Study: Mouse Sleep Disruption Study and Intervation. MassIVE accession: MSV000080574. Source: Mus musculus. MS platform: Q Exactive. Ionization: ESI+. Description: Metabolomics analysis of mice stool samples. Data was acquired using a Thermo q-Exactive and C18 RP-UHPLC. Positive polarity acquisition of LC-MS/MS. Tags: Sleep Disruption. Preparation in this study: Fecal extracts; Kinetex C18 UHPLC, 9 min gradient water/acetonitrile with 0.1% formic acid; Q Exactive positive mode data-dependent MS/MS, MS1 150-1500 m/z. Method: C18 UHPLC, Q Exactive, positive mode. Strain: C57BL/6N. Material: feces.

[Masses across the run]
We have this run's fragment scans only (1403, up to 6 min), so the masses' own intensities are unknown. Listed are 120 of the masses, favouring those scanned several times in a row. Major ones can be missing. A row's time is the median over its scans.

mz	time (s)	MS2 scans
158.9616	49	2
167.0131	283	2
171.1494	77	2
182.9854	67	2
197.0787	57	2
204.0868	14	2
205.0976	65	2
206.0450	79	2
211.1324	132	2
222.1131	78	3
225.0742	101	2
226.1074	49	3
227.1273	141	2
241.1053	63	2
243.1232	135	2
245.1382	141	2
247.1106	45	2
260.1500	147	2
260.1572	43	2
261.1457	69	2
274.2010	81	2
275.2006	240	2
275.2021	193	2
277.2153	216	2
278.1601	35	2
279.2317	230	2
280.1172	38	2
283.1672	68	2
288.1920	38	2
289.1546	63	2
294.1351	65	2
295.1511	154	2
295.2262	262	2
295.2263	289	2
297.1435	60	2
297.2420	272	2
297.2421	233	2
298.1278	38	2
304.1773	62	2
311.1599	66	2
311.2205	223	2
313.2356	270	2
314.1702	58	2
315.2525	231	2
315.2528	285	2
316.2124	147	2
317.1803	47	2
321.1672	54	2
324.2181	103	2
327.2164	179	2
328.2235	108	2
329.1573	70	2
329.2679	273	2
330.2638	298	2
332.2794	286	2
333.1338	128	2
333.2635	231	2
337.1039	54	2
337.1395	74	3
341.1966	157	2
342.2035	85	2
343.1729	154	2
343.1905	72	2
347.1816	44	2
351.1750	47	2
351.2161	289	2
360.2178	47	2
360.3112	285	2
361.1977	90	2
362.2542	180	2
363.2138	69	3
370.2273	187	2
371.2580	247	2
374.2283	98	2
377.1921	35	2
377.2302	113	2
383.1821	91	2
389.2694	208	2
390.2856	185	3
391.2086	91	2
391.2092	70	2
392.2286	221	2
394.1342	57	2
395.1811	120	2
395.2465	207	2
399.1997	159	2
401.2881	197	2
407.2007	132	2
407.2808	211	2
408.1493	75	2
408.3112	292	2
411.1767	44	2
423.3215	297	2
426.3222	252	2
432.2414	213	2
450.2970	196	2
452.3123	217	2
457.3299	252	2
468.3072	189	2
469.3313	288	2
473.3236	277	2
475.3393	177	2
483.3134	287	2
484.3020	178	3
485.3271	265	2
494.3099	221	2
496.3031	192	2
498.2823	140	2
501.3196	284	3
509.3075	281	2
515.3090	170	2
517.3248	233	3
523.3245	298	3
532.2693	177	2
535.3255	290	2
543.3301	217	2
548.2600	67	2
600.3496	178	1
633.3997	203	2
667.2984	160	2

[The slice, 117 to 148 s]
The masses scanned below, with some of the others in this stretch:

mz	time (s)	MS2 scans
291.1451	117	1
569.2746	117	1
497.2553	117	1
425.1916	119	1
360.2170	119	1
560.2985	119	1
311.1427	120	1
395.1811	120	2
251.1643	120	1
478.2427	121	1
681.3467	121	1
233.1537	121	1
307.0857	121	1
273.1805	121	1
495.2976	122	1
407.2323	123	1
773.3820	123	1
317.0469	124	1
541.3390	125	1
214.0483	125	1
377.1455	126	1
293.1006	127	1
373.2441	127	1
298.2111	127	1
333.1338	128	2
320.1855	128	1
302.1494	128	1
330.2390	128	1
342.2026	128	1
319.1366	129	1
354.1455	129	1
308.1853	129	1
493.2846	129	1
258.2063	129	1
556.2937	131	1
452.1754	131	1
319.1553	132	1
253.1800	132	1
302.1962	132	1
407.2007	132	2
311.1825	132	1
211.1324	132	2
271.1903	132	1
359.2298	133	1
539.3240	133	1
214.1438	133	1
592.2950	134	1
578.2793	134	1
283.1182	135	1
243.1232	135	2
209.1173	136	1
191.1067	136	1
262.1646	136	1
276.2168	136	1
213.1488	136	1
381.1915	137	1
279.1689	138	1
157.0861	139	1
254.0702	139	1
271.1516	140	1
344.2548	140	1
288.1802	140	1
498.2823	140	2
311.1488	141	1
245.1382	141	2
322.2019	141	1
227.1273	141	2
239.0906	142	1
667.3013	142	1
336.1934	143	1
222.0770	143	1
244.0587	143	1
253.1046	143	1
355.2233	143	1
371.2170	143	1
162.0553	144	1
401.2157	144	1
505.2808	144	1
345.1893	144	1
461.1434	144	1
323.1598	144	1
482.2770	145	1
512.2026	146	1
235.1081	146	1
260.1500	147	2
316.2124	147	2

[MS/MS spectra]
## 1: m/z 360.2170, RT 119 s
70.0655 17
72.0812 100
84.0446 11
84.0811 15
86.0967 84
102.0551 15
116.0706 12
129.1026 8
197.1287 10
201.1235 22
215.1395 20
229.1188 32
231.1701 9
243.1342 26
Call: By mass alone: 116.0706 C5H10NO2+, 102.0551 C4H8NO2+, 86.0967 C5H12N+, 84.0811 C5H10N+, 84.0446 C4H6NO+, 72.0812 C4H10N+, 70.0655 C4H8N+.

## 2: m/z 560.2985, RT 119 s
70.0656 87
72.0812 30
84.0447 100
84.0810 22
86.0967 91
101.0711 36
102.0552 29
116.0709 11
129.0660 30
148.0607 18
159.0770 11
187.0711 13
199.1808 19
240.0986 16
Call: By mass alone: 116.0709 C5H10NO2+, 102.0552 C4H8NO2+, 101.0711 C4H9N2O+, 86.0967 C5H12N+, 84.0810 C5H10N+, 84.0447 C4H6NO+, 72.0812 C4H10N+, 70.0656 C4H8N+.

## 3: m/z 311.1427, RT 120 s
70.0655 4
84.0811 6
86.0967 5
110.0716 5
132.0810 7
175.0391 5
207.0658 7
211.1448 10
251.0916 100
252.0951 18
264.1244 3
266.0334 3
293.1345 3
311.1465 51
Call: By mass alone: 132.0810 C9H10N+, 84.0811 C5H10N+.

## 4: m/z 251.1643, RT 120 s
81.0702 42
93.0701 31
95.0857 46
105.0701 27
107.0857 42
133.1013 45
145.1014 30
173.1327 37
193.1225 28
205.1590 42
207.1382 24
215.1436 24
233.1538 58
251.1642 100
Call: Ion C15H23O3+, likely [M+H]+ of C15H22O3; structure open. Confidence 0.85.
Assigned peaks:
81.0702 = C6H9+
93.0701 = C7H9+
95.0857 = C7H11+
105.0701 = C8H9+
107.0857 = C8H11+
145.1014 = C11H13+
173.1327 = C13H17+ loss of C2H6O3
193.1225 = C12H17O2+ loss of C3H6O
205.1590 = C14H21O+ loss of CH2O2
207.1382 = C13H19O2+ loss of C2H4O
215.1436 = C15H19O+ loss of 2 H2O
233.1538 = C15H21O2+ loss of H2O
251.1642 = precursor

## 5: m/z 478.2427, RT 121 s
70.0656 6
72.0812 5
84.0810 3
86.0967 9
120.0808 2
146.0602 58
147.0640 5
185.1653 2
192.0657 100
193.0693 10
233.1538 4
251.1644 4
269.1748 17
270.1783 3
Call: Best ion formula, uncertain: C25H36NO8+. Confidence 0.61.
Assigned peaks:
70.0656 = C4H8N+
72.0812 = C4H10N+
86.0967 = C5H12N+
146.0602 = C9H8NO+
192.0657 = C10H10NO3+
233.1538 = C15H21O2+
251.1644 = C15H23O3+
269.1748 = C15H25O4+

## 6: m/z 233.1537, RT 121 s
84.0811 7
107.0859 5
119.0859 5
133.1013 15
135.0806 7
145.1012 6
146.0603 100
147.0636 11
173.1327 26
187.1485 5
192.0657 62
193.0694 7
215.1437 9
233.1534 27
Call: Comes out with scan 4, and the two masses fit one molecule, C15H22O3, as [M+H]+ there and [M+H-H2O]+ here. So this ion is probably C15H21O2+.

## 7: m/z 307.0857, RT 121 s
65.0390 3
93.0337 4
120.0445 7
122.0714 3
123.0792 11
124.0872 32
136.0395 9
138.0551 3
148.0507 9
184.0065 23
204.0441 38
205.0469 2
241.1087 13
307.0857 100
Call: [M+H]+ of C13H14N4O3S, probably Cc1cc(C)nc(NS(=O)(=O)c2ccc(NC=O)cc2)n1. Confidence 0.73. Class: Benzene and substituted derivatives.
Assigned peaks:
65.0390 = C5H5+
93.0337 = C6H5O+
120.0445 = C7H6NO+ (*c1ccc(NC=O)cc1)
122.0714 = C6H8N3+ (*Nc1nc(C)cc(C)n1)
123.0792 = C6H9N3+•
124.0872 = C6H10N3+ (*Nc1nc(C)cc(C)n1)
136.0395 = C7H6NO2+
138.0551 = C7H8NO2+
148.0507 = C7H6N3O+
184.0065 = C7H6NO3S+ (*S(=O)(=O)c1ccc(NC=O)cc1)
204.0441 = C6H10N3O3S+
241.1087 = C13H13N4O+ loss of H2O2S
307.0857 = precursor
Candidates for C13H14N4O3S [M+H]+, with the chance of each:
Cc1cc(C)nc(NS(=O)(=O)c2ccc(NC=O)cc2)n1: 73%
none of these: 27%

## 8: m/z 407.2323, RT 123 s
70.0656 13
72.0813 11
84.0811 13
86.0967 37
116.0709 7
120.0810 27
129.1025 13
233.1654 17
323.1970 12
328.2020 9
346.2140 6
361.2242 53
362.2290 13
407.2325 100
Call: By mass alone: 120.0810 C8H10N+, 116.0709 C5H10NO2+, 86.0967 C5H12N+, 84.0811 C5H10N+, 72.0813 C4H10N+, 70.0656 C4H8N+.

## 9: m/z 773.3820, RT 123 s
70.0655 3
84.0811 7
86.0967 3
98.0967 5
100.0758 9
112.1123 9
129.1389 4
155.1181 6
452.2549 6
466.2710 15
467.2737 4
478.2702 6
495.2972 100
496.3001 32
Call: By mass alone: 112.1123 C7H14N+, 98.0967 C6H12N+, 84.0811 C5H10N+.

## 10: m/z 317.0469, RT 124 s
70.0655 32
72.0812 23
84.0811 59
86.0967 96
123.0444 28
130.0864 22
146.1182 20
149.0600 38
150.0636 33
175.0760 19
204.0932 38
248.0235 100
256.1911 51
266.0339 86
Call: By mass alone: 86.0967 C5H12N+, 84.0811 C5H10N+, 72.0812 C4H10N+, 70.0655 C4H8N+.

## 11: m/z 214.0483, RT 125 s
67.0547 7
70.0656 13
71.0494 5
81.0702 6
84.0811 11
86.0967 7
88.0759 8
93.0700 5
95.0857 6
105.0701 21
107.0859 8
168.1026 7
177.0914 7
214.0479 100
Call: Ion C10H9NNaO3+, likely [M+Na]+ of C10H9NO3; structure open.

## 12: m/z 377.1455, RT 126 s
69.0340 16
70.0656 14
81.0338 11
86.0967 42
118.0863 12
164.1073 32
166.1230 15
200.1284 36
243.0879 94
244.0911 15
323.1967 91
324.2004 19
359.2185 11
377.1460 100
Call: [M+H]+ of C17H20N4O6, probably Riboflavin, Cc1cc2nc3c(=O)[nH]c(=O)nc-3n(CC(O)C(O)C(O)CO)c2cc1C. Confidence 0.79. Class: Pteridines and derivatives.
Assigned peaks:
69.0340 = C4H5O+
70.0656 = C4H8N+
81.0338 = C5H5O+
86.0967 = C5H12N+
118.0863 = C5H12NO2+
164.1073 = C10H14NO+
166.1230 = C10H16NO+
377.1460 = precursor
Candidates for C17H20N4O6 [M+H]+, with the chance of each:
Riboflavin, Cc1cc2nc3c(=O)[nH]c(=O)nc-3n(CC(O)C(O)C(O)CO)c2cc1C: 79%
Cc1cc2nc3[nH]c(=O)n(CC(O)C(O)C(O)CO)c(=O)c3nc2cc1C: 4%
none of these: 17%

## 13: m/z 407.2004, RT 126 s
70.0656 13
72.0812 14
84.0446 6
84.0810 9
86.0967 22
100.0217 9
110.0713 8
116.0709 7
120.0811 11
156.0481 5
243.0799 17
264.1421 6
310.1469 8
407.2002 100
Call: Formula candidates: C21H31N2O4S+ 0.27. By mass alone: 120.0811 C8H10N+, 116.0709 C5H10NO2+, 86.0967 C5H12N+, 84.0810 C5H10N+, 84.0446 C4H6NO+, 72.0812 C4H10N+, 70.0656 C4H8N+.

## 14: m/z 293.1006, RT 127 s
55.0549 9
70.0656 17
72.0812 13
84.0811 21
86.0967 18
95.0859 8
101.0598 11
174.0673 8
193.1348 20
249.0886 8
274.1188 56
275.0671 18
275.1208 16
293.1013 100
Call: By mass alone: 95.0859 C7H11+, 86.0967 C5H12N+, 84.0811 C5H10N+, 72.0812 C4H10N+, 70.0656 C4H8N+, 55.0549 C4H7+.

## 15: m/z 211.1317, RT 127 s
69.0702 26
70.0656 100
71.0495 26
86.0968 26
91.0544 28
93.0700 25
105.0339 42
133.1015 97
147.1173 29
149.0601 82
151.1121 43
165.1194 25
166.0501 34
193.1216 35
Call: Precursor loses H2O to 193.1216. By mass alone: 147.1173 C11H15+, 93.0700 C7H9+, 91.0544 C7H7+, 86.0968 C5H12N+, 69.0702 C5H9+.

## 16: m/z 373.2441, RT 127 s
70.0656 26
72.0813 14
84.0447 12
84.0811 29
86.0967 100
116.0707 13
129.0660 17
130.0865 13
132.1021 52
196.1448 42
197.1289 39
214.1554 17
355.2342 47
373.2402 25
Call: Ion C17H33N4O5+, likely [M+H]+ of C17H32N4O5; structure open. Confidence 0.96.
Assigned peaks:
70.0656 = C4H8N+
72.0813 = C4H10N+
84.0447 = C4H6NO+
84.0811 = C5H10N+
86.0967 = C5H12N+
116.0707 = C5H10NO2+
129.0660 = C5H9N2O2+
130.0865 = C6H12NO2+
132.1021 = C6H14NO2+
196.1448 = C10H18N3O+
197.1289 = C10H17N2O2+
214.1554 = C10H20N3O2+
355.2342 = C17H31N4O4+ loss of H2O
Candidates for C17H32N4O5 [M+H]+, with the chance of each:
Gln-Ile-Leu, CCC(C)C(NC(=O)C(N)CCC(N)=O)C(=O)NC(CC(C)C)C(=O)O: 8%
Gln-Leu-Ile, CCC(C)C(NC(=O)C(CC(C)C)NC(=O)C(N)CCC(N)=O)C(=O)O: 5%
Gln-Leu-Leu, CC(C)CC(NC(=O)C(CC(C)C)NC(=O)C(N)CCC(N)=O)C(=O)O: 5%
none of these: 82%

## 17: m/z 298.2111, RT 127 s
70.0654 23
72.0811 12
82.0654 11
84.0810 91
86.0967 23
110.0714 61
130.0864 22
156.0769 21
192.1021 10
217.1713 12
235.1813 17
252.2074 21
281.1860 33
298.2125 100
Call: Best ion formula, uncertain: C15H28N3O3+. A better scan would help confirm this. Confidence 0.59.
Assigned peaks:
70.0654 = C4H8N+
72.0811 = C4H10N+
82.0654 = C5H8N+
84.0810 = C5H10N+
86.0967 = C5H12N+
110.0714 = C5H8N3+
130.0864 = C6H12NO2+
156.0769 = C6H10N3O2+
217.1713 = C14H21N2+
235.1813 = C14H23N2O+ loss of CH5NO2
252.2074 = C14H26N3O+ loss of CH2O2
281.1860 = C15H25N2O3+ loss of NH3
298.2125 = precursor

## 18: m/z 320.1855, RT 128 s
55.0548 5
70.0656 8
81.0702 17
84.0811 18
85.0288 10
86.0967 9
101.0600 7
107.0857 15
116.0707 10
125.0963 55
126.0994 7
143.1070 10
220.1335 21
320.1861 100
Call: Best ion formula, uncertain: C18H26NO4+. Confidence 0.64.
Assigned peaks:
55.0548 = C4H7+
70.0656 = C4H8N+
81.0702 = C6H9+
84.0811 = C5H10N+
85.0288 = C4H5O2+
86.0967 = C5H12N+
101.0600 = C5H9O2+
107.0857 = C8H11+
116.0707 = C5H10NO2+
125.0963 = C8H13O+
143.1070 = C8H15O2+
220.1335 = C13H18NO2+
320.1861 = precursor

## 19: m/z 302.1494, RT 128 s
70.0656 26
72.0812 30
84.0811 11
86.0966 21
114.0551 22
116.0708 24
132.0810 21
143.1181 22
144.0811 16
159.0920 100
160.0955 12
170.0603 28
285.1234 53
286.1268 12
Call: [M+H]+ of C16H19N3O3; probably trp-pro, NC(Cc1c[nH]c2ccccc12)C(=O)N1CCCC1C(=O)O or a near isomer. Confidence 0.78. Class: Carboxylic acids and derivatives.
Assigned peaks:
70.0656 = C4H8N+
72.0812 = C4H10N+
84.0811 = C5H10N+
86.0966 = C5H12N+
114.0551 = C5H8NO2+
116.0708 = C5H10NO2+
132.0810 = C9H10N+
143.1181 = C7H15N2O+
144.0811 = C10H10N+
159.0920 = C10H11N2+
170.0603 = C11H8NO+
285.1234 = C16H17N2O3+ loss of NH3

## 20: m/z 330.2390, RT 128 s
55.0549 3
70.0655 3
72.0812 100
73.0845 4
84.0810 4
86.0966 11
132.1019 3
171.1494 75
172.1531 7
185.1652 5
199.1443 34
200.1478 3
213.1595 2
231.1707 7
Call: Ion C16H32N3O4+, likely [M+H]+ of C16H31N3O4; structure open. Confidence 0.99.
Assigned peaks:
72.0812 = C4H10N+
86.0966 = C5H12N+
171.1494 = C9H19N2O+
185.1652 = C10H21N2O+
199.1443 = C10H19N2O2+
231.1707 = C11H23N2O3+ loss of C5H9NO
Candidates for C16H31N3O4 [M+H]+, with the chance of each:
Val-Val-Leu, CC(C)CC(NC(=O)C(NC(=O)C(N)C(C)C)C(C)C)C(=O)O: 29%
Val-Val-Ile, CCC(C)C(NC(=O)C(NC(=O)C(N)C(C)C)C(C)C)C(=O)O: 18%
none of these: 53%

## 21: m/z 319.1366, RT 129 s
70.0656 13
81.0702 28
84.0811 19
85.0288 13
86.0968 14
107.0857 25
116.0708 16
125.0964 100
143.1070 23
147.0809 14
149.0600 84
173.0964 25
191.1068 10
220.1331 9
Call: By mass alone: 116.0708 C5H10NO2+, 107.0857 C8H11+, 86.0968 C5H12N+, 85.0288 C4H5O2+, 84.0811 C5H10N+, 81.0702 C6H9+, 70.0656 C4H8N+.

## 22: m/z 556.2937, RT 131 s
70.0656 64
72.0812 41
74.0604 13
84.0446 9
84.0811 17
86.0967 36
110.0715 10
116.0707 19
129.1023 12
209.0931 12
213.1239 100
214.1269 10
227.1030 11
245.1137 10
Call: By mass alone: 116.0707 C5H10NO2+, 86.0967 C5H12N+, 84.0811 C5H10N+, 84.0446 C4H6NO+, 74.0604 C3H8NO+, 72.0812 C4H10N+, 70.0656 C4H8N+.

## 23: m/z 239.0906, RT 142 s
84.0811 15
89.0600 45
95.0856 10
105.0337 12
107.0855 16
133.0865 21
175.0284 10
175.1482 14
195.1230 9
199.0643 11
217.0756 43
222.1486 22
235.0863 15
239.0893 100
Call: By mass alone: 107.0855 C8H11+, 95.0856 C7H11+, 89.0600 C4H9O2+, 84.0811 C5H10N+.

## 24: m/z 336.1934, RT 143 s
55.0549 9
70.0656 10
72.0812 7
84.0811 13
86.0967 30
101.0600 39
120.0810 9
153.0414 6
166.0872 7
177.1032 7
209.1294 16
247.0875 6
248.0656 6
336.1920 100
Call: Best ion formula, uncertain: C17H26N3O4+. Confidence 0.56.
Assigned peaks:
55.0549 = C4H7+
70.0656 = C4H8N+
72.0812 = C4H10N+
84.0811 = C5H10N+
86.0967 = C5H12N+
101.0600 = C5H9O2+
120.0810 = C8H10N+
153.0414 = C7H7NO3+•
166.0872 = C9H12NO2+
177.1032 = C10H13N2O+
209.1294 = C11H17N2O2+
336.1920 = precursor
Candidates for C17H25N3O4 [M+H]+, with the chance of each:
Leu-Gly-Phe, CC(C)CC(N)C(=O)NCC(=O)NC(Cc1ccccc1)C(=O)O: 19%
Gly-Leu-Phe, CC(C)CC(NC(=O)CN)C(=O)NC(Cc1ccccc1)C(=O)O: 10%
Ile-Gly-Phe, CCC(C)C(N)C(=O)NCC(=O)NC(Cc1ccccc1)C(=O)O: 4%
none of these: 67%

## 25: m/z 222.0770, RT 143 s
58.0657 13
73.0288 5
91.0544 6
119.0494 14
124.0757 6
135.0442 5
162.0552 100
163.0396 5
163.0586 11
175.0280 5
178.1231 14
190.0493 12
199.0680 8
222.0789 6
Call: Best ion formula, uncertain: C11H12NO4+. Confidence 0.80.
Assigned peaks:
58.0657 = C3H8N+
73.0288 = C3H5O2+
91.0544 = C7H7+
119.0494 = C8H7O+
124.0757 = C7H10NO+ loss of C4H2O3
135.0442 = C8H7O2+ loss of C3H5NO2
162.0552 = C9H8NO2+ loss of C2H4O2
163.0396 = C9H7O3+ loss of C2H5NO
190.0493 = C10H8NO3+ loss of CH4O
222.0789 = precursor

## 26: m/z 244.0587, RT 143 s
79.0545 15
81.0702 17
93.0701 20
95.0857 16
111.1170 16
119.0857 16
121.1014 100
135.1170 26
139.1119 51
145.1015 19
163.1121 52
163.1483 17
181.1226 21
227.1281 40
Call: Best ion formula, uncertain: C11H11NNaO4+. This ion alone may not settle the call. Some main peaks are unassigned, so the spectrum may be mixed.

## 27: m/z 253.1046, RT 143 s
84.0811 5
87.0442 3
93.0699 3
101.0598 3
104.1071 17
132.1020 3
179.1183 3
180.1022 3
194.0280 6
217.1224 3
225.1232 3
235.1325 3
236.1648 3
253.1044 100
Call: By mass alone: 104.1071 C5H14NO+, 93.0699 C7H9+, 87.0442 C4H7O2+, 84.0811 C5H10N+.

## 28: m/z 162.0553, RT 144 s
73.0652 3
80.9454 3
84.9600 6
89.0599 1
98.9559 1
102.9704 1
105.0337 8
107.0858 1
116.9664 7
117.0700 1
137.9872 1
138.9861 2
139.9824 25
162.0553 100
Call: Ion formula C9H8NO2+; adduct and structure open. A better scan would help confirm this.

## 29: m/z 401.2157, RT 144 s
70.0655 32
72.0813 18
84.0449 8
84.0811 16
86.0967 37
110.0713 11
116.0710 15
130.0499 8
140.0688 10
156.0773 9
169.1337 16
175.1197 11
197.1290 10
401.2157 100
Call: Best ion formula, uncertain: C21H29N4O4+. Confidence 0.52.
Assigned peaks:
70.0655 = C4H8N+
72.0813 = C4H10N+
84.0449 = C4H6NO+
84.0811 = C5H10N+
86.0967 = C5H12N+
110.0713 = C5H8N3+
116.0710 = C5H10NO2+
130.0499 = C5H8NO3+
140.0688 = C5H8N4O+•
156.0773 = C6H10N3O2+
169.1337 = C9H17N2O+
175.1197 = C6H15N4O2+
197.1290 = C10H17N2O2+
401.2157 = precursor

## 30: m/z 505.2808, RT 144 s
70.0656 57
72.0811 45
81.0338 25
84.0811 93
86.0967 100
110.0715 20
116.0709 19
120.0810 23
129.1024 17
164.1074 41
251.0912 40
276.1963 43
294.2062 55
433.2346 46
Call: By mass alone: 120.0810 C8H10N+, 116.0709 C5H10NO2+, 86.0967 C5H12N+, 84.0811 C5H10N+, 72.0811 C4H10N+, 70.0656 C4H8N+.

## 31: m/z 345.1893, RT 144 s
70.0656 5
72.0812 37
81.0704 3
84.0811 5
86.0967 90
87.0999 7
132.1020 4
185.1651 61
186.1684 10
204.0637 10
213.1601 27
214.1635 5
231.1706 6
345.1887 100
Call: By mass alone: 86.0967 C5H12N+, 84.0811 C5H10N+, 72.0812 C4H10N+, 70.0656 C4H8N+.

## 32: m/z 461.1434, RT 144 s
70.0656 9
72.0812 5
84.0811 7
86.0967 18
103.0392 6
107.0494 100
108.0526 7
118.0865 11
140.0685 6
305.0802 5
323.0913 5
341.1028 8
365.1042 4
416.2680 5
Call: By mass alone: 118.0865 C5H12NO2+, 103.0392 C4H7O3+, 86.0967 C5H12N+, 84.0811 C5H10N+, 72.0812 C4H10N+, 70.0656 C4H8N+.

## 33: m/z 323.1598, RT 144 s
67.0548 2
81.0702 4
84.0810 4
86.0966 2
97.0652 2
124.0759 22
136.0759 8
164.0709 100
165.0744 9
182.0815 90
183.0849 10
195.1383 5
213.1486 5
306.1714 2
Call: Best ion formula, uncertain: C16H23N2O5+. Confidence 0.51.
Assigned peaks:
124.0759 = C7H10NO+
136.0759 = C8H10NO+
164.0709 = C9H10NO2+
182.0815 = C9H12NO3+
195.1383 = C12H19O2+
213.1486 = C12H21O3+

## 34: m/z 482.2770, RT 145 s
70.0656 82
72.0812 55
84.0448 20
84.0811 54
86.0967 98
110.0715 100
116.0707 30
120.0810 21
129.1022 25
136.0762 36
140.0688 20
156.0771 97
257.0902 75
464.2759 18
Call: By mass alone: 120.0810 C8H10N+, 116.0707 C5H10NO2+, 86.0967 C5H12N+, 84.0811 C5H10N+, 84.0448 C4H6NO+, 72.0812 C4H10N+, 70.0656 C4H8N+.

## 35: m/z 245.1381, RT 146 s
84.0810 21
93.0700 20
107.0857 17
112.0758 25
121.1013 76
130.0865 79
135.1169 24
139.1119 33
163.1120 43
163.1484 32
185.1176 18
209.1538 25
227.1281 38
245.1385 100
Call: Precursor loses H2O to 227.1281, C2H4O2 to 185.1176. By mass alone: 135.1169 C10H15+, 107.0857 C8H11+, 93.0700 C7H9+, 84.0810 C5H10N+.

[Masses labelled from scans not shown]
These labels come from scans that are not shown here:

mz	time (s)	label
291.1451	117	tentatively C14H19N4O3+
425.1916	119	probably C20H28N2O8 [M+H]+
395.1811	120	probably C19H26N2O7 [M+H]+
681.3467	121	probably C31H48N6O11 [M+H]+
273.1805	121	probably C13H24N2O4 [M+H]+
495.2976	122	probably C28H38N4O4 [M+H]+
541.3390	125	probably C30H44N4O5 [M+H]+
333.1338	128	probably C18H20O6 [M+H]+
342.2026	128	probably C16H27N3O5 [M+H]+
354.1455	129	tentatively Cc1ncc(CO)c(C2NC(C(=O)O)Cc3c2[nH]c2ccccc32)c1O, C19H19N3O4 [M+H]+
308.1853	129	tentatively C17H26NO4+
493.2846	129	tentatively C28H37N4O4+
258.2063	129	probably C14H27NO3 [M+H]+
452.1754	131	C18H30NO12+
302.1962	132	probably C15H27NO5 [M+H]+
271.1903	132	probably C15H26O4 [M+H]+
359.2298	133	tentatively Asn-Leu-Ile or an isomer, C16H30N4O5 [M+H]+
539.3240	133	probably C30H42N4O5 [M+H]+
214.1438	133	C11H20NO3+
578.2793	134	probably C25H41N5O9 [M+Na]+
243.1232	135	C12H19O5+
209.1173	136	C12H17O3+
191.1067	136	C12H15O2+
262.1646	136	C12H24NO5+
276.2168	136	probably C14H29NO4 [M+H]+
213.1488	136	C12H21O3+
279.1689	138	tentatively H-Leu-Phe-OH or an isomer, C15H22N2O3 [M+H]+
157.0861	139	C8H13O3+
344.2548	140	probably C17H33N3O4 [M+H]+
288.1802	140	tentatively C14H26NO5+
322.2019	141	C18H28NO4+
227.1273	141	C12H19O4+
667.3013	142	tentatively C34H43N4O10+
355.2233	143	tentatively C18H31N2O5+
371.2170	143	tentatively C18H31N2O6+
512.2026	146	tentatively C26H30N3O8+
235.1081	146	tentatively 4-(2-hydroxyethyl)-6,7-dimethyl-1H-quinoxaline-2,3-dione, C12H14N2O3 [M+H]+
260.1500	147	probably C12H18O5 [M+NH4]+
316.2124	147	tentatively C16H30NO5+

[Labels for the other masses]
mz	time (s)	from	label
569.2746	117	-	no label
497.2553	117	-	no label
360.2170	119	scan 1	no label
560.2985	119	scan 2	no label
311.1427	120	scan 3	no label
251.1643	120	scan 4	probably C15H22O3 [M+H]+
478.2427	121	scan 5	tentatively C25H36NO8+
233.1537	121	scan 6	probably C15H21O2+ (the spectrum may be mixed)
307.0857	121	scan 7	likely Cc1cc(C)nc(NS(=O)(=O)c2ccc(NC=O)cc2)n1, C13H14N4O3S [M+H]+
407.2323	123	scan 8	no label
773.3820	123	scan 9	no label
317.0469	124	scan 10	no label
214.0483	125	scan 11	probably C10H9NO3 [M+Na]+
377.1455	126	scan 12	likely Riboflavin, C17H20N4O6 [M+H]+
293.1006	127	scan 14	no label
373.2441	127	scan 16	probably C17H32N4O5 [M+H]+
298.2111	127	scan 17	tentatively C15H28N3O3+
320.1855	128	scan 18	tentatively C18H26NO4+
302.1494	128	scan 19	likely trp-pro or an isomer, C16H19N3O3 [M+H]+
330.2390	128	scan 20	probably C16H31N3O4 [M+H]+
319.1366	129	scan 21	no label
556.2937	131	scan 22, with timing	probably [M+H]+ of the molecule that gives 578.2793 (C25H41N5O9)
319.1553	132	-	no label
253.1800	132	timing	probably [M+H-H2O]+ of the molecule that gives 271.1903 (C15H26O4)
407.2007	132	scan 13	no label
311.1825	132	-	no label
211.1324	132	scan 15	no label
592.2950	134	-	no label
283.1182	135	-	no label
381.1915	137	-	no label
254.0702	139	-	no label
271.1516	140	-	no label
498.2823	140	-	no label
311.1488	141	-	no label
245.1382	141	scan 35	no label
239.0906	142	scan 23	no label
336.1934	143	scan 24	tentatively C17H26N3O4+
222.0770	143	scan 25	tentatively C11H12NO4+
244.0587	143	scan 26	tentatively C11H11NNaO4+ (the spectrum may be mixed)
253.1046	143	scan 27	no label
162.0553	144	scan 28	probably C9H8NO2+
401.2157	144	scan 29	tentatively C21H29N4O4+
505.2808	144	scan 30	no label
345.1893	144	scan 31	no label
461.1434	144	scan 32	no label
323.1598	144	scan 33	tentatively C16H23N2O5+
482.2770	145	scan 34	no label

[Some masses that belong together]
- At 132 s, 2 masses probably come from one molecule, C15H26O4: 271.1903 [M+H]+ and 253.1800 [M+H-H2O]+.
- At 134 s, 2 masses probably come from one molecule, C25H41N5O9: 578.2793 [M+Na]+ and 556.2937 [M+H]+.